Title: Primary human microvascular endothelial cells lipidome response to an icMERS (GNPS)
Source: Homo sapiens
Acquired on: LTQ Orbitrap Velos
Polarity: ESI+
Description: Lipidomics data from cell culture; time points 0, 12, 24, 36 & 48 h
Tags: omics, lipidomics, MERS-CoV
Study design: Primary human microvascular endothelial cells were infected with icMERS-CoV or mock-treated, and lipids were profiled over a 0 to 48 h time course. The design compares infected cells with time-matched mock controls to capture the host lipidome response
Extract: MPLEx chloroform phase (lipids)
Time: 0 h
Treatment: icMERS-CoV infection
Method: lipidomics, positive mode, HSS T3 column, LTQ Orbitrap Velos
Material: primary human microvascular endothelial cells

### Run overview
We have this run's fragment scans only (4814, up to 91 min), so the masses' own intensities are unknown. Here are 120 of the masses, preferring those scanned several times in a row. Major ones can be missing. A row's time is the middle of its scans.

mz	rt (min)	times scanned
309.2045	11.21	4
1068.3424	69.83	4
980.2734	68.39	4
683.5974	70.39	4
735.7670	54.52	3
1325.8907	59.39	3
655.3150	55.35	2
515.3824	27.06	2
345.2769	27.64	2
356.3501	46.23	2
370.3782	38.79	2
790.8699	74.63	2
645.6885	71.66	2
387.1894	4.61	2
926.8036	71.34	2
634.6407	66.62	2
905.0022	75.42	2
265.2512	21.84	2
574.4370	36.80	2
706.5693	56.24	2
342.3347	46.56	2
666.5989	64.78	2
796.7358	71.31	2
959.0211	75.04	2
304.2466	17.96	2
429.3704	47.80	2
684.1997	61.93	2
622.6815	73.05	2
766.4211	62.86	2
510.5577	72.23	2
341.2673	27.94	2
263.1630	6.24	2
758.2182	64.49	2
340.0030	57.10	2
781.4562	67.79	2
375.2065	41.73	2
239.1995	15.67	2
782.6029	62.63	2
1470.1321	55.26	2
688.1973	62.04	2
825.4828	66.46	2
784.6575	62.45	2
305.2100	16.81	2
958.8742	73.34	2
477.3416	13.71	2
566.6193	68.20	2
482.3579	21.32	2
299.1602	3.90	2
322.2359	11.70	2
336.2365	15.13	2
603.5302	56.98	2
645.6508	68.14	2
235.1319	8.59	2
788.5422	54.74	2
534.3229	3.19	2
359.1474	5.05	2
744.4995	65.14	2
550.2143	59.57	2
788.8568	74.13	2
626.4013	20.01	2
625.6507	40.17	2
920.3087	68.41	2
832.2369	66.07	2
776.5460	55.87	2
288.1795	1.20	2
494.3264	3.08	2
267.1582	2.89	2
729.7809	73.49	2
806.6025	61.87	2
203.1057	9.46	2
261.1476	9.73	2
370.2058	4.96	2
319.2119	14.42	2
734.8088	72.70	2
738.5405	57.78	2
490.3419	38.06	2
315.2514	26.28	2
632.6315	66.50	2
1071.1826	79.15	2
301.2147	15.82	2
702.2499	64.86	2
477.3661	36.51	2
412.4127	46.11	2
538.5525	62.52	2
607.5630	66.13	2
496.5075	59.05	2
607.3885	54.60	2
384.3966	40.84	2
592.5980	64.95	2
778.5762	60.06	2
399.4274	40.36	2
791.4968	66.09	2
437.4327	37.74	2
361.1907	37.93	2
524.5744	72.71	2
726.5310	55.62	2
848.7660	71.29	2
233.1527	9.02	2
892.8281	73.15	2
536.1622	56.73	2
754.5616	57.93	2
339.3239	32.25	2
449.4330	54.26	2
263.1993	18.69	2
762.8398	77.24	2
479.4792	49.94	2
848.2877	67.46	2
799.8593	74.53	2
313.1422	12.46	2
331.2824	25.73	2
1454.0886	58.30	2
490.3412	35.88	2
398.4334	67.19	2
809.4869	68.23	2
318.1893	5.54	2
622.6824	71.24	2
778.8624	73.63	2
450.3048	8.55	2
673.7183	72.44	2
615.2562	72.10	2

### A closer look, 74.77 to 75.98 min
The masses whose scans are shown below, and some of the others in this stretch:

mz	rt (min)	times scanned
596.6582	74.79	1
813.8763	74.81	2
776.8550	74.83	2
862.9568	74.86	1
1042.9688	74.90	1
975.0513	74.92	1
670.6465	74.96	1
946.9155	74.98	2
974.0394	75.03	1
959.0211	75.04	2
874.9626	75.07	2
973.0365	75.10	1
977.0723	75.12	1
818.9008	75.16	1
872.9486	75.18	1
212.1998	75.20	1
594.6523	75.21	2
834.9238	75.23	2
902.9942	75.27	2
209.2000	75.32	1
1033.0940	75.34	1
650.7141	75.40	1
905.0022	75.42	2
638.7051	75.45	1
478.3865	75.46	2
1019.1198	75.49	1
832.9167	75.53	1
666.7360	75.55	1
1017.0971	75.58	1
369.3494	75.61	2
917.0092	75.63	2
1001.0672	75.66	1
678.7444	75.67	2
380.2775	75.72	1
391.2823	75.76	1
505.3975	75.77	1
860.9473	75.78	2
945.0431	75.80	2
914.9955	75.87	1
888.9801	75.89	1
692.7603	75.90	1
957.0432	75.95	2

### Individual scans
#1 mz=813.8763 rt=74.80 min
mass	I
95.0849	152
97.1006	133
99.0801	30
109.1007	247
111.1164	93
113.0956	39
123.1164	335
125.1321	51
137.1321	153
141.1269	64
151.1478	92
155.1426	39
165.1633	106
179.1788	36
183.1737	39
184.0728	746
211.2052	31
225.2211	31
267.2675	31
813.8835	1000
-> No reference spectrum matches. Formula: undetermined. By mass alone: 165.1633 C12H21+, 155.1426 C10H19O+, 151.1478 C11H19+, 141.1269 C9H17O+, 137.1321 C10H17+, 125.1321 C9H17+, 123.1164 C9H15+, 111.1164 C8H15+, 109.1007 C8H13+, 97.1006 C7H13+, 95.0849 C7H11+.

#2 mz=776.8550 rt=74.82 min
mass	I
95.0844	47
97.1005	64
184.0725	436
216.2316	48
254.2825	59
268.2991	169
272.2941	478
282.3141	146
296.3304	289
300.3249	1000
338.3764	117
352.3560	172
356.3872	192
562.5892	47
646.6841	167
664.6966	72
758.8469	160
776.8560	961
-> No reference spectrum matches. Formula: undetermined. Mass differences fit H2O to 758.8469. By mass alone: 97.1005 C7H13+.

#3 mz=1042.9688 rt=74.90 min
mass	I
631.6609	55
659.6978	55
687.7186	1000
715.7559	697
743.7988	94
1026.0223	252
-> Ion formula probably C67H128NO6+.

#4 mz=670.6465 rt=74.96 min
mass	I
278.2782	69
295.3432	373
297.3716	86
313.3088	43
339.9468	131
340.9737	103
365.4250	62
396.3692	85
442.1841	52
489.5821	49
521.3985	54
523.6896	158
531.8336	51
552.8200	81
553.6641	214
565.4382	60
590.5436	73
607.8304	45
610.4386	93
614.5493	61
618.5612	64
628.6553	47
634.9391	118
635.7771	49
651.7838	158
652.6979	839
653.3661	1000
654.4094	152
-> Ion formula probably C45H84NO2+.

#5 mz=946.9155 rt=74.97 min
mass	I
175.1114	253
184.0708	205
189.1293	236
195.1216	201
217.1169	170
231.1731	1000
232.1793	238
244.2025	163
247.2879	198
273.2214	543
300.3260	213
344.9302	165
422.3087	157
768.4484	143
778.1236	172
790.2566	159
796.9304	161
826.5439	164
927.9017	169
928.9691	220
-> Ion formula probably C61H120NO5+. This scan alone may not settle the call.

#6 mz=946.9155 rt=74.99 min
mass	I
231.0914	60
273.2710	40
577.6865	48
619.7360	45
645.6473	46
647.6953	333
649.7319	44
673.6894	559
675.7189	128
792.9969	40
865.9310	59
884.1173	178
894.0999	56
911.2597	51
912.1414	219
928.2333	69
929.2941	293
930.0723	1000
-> Ion formula probably C61H120NO5+. This scan alone may not settle the call.

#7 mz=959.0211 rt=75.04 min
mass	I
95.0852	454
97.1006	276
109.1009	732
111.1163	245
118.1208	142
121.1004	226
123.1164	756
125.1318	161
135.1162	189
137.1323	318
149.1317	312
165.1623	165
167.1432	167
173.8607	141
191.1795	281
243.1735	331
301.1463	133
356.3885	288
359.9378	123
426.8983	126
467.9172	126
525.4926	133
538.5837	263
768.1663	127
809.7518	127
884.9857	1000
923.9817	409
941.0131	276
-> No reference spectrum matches. Formula: undetermined. Mass differences fit H2O to 941.0131, H2O + NH3 to 923.9817. By mass alone: 167.1432 C11H19O+, 165.1623 C12H21+, 149.1317 C11H17+, 137.1323 C10H17+, 135.1162 C10H15+, 125.1318 C9H17+, 123.1164 C9H15+, 121.1004 C9H13+, 111.1163 C8H15+, 109.1009 C8H13+, 97.1006 C7H13+, 95.0852 C7H11+.

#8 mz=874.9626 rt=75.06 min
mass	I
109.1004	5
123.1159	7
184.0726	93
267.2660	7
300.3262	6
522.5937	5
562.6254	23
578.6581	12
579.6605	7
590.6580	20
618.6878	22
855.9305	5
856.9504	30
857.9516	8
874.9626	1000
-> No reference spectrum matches. Formula: undetermined. Mass differences fit H2O to 856.9504. By mass alone: 123.1159 C9H15+, 109.1004 C8H13+.

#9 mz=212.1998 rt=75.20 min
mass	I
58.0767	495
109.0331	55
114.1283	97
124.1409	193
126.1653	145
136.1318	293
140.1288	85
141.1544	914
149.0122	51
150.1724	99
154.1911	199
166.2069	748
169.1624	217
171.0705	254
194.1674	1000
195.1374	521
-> Ion formula probably C13H26NO+.

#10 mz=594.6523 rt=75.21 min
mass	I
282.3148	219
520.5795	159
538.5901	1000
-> Ion formula probably C40H84NO+.
Possible structures for C40H83NO [M+H]+ (probability):
- CCCCCCCCCCCCCCCCCC[N+]([O-])(CCCCCCCCCCCCCCCCCC)C(C)(C)C (in silico), p=0.05
- N-butyl-N-octadecyloctadecan-1-amine oxide, CCCCCCCCCCCCCCCCCC[N+]([O-])(CCCC)CCCCCCCCCCCCCCCCCC, p=0.05
- not listed, p=0.90
Fragment ions:
- 538.5901 C36H76NO+ (C4H8 lost)
- 520.5795 C36H74N+ (C4H10O lost)
- 282.3148 C19H40N+

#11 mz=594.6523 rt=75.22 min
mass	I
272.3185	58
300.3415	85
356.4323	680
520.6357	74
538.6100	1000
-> Ion formula probably C40H84NO+. This scan alone may not settle the call.

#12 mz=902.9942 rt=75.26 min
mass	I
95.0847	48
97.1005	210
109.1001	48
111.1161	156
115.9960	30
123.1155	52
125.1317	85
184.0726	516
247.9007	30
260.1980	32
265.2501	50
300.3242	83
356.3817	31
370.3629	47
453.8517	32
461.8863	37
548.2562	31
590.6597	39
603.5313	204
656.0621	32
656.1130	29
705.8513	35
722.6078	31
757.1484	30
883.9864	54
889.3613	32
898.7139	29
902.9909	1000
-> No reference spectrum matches. Formula: undetermined. By mass alone: 125.1317 C9H17+, 123.1155 C9H15+, 111.1161 C8H15+, 109.1001 C8H13+, 97.1005 C7H13+, 95.0847 C7H11+.

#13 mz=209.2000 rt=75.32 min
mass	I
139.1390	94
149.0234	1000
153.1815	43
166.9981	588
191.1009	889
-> The ion is C13H25N2+. This scan alone may not settle the call. Much of the strong signal is not assigned to this ion.

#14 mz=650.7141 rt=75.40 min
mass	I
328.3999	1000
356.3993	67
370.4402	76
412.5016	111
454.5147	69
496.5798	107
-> Ion formula probably C44H92NO+. This scan alone may not settle the call. Much of the strong signal is not assigned to this ion.

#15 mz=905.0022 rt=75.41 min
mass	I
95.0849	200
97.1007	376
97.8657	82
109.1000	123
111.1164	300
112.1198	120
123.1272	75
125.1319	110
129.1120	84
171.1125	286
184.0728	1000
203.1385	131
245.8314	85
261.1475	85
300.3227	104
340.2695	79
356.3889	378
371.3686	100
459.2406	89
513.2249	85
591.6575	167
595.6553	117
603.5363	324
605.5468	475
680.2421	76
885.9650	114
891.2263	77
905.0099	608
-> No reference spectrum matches. Formula: undetermined. By mass alone: 125.1319 C9H17+, 111.1164 C8H15+, 109.1000 C8H13+, 97.1007 C7H13+, 95.0849 C7H11+.

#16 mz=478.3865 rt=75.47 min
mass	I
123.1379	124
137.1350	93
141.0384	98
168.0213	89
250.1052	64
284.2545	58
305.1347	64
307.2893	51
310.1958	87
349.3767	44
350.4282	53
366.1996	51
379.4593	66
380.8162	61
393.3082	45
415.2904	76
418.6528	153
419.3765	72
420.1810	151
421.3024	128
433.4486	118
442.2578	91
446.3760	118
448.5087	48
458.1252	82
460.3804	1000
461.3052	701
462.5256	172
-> Ion formula probably C29H52NO4+.

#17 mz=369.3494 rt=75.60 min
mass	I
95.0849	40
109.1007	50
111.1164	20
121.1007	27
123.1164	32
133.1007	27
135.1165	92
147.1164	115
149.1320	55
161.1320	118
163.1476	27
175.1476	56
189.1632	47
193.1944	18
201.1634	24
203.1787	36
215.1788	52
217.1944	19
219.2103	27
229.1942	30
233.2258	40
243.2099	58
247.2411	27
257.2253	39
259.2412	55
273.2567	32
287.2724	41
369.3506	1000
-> The ion is C27H45+.
Fragment ions:
- 369.3506 precursor
- 287.2724 C21H35+ (C6H10 lost)
- 273.2567 C20H33+ (C7H12 lost)
- 259.2412 C19H31+ (C8H14 lost)
- 257.2253 C19H29+ (C8H16 lost)
- 247.2411 C18H31+ (C9H14 lost)
- 243.2099 C18H27+ (C9H18 lost)
- 233.2258 C17H29+ (C10H16 lost)
- 229.1942 C17H25+ (C10H20 lost)
- 219.2103 C16H27+ (C11H18 lost)
- 217.1944 C16H25+ (C11H20 lost)
- 215.1788 C16H23+ (C11H22 lost)
- 203.1787 C15H23+ (C12H22 lost)
- 201.1634 C15H21+ (C12H24 lost)
- 193.1944 C14H25+ (C13H20 lost)
- 189.1632 C14H21+ (C13H24 lost)
- 175.1476 C13H19+ (C14H26 lost)
- 163.1476 C12H19+
- 161.1320 C12H17+
- 149.1320 C11H17+
- 147.1164 C11H15+
- 135.1165 C10H15+
- 133.1007 C10H13+
- 123.1164 C9H15+
- 121.1007 C9H13+
- 111.1164 C8H15+
- 109.1007 C8H13+
- 95.0849 C7H11+

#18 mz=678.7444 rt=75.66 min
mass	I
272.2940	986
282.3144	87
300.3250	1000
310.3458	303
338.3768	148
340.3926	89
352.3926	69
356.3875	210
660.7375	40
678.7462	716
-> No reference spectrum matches. Formula candidates: C46H96NO+, score 0.56. Assuming C46H96NO+: fragment formulas: 660.7375 C46H94N+, 356.3875 C23H50NO+, 352.3926 C24H50N+, 340.3926 C23H50N+, 338.3768 C23H48N+, 310.3458 C21H44N+, 300.3250 C19H42NO+, 282.3144 C19H40N+, 272.2940 C17H38NO+.

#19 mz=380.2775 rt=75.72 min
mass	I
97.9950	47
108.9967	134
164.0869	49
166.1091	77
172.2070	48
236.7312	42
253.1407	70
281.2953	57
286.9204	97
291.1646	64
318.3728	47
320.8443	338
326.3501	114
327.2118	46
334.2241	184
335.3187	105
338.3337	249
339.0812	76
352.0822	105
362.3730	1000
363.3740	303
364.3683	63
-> Ion formula probably C22H38NO4+. This scan alone may not settle the call.

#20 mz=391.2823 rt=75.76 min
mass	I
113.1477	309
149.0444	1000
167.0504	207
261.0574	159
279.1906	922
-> Reads as siloxane background ion.

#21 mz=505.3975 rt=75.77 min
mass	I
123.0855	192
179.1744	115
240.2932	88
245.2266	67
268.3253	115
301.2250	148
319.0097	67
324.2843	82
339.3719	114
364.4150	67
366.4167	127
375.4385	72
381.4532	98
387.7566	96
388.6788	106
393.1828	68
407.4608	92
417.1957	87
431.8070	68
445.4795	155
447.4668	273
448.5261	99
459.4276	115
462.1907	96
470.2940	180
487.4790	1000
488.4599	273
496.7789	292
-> Ion formula probably C30H53N2O4+. This scan alone may not settle the call.

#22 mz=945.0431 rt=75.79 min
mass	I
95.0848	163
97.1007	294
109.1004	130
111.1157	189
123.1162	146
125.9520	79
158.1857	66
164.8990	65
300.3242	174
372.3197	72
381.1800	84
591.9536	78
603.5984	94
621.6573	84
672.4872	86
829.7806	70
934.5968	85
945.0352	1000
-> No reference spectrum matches. Formula: undetermined. By mass alone: 123.1162 C9H15+, 111.1157 C8H15+, 109.1004 C8H13+, 97.1007 C7H13+, 95.0848 C7H11+.

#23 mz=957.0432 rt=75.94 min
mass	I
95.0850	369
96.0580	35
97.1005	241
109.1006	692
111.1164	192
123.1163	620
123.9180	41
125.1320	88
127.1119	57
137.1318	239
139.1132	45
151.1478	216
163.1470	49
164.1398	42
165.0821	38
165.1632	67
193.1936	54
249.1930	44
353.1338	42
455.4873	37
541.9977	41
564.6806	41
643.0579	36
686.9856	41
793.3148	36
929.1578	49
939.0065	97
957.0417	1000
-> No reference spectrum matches. Formula: undetermined. By mass alone: 165.1632 C12H21+, 163.1470 C12H19+, 151.1478 C11H19+, 137.1318 C10H17+, 127.1119 C8H15O+, 125.1320 C9H17+, 123.1163 C9H15+, 111.1164 C8H15+, 109.1006 C8H13+, 97.1005 C7H13+, 95.0850 C7H11+.

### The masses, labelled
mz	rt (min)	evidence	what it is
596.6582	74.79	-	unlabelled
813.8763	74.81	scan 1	unlabelled
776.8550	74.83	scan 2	unlabelled
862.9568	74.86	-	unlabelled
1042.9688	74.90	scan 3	tentatively C67H128NO6+
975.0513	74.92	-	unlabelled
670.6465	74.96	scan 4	tentatively C45H84NO2+
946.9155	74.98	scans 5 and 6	tentatively C61H120NO5+
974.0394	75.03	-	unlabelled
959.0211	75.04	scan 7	unlabelled
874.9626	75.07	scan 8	unlabelled
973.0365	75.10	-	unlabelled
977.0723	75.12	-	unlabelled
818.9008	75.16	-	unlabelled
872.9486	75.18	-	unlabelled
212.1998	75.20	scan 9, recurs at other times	tentatively C13H26NO+ (perhaps background, or a peak's tail)
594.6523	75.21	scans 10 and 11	tentatively C40H84NO+
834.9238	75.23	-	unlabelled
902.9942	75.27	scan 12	unlabelled
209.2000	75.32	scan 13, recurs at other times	probably C13H25N2+ (the spectrum may be mixed) (perhaps background, or a peak's tail)
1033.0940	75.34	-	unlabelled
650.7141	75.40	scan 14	tentatively C44H92NO+ (the spectrum may be mixed)
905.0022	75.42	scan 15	unlabelled
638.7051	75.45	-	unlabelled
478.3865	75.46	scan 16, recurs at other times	tentatively C29H52NO4+ (perhaps background, or a peak's tail)
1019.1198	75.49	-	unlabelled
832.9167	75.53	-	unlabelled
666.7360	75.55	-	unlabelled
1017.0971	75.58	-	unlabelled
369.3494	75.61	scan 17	C27H45+
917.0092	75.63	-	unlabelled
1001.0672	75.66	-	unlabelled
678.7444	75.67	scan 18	unlabelled
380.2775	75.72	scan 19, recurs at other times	tentatively C22H38NO4+ (perhaps background, or a peak's tail)
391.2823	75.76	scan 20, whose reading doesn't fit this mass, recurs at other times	unlabelled (perhaps background, or a peak's tail)
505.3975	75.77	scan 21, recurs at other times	tentatively C30H53N2O4+ (perhaps background, or a peak's tail)
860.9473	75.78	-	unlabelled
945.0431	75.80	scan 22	unlabelled
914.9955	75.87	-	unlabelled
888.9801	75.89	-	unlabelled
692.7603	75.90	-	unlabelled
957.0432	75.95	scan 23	unlabelled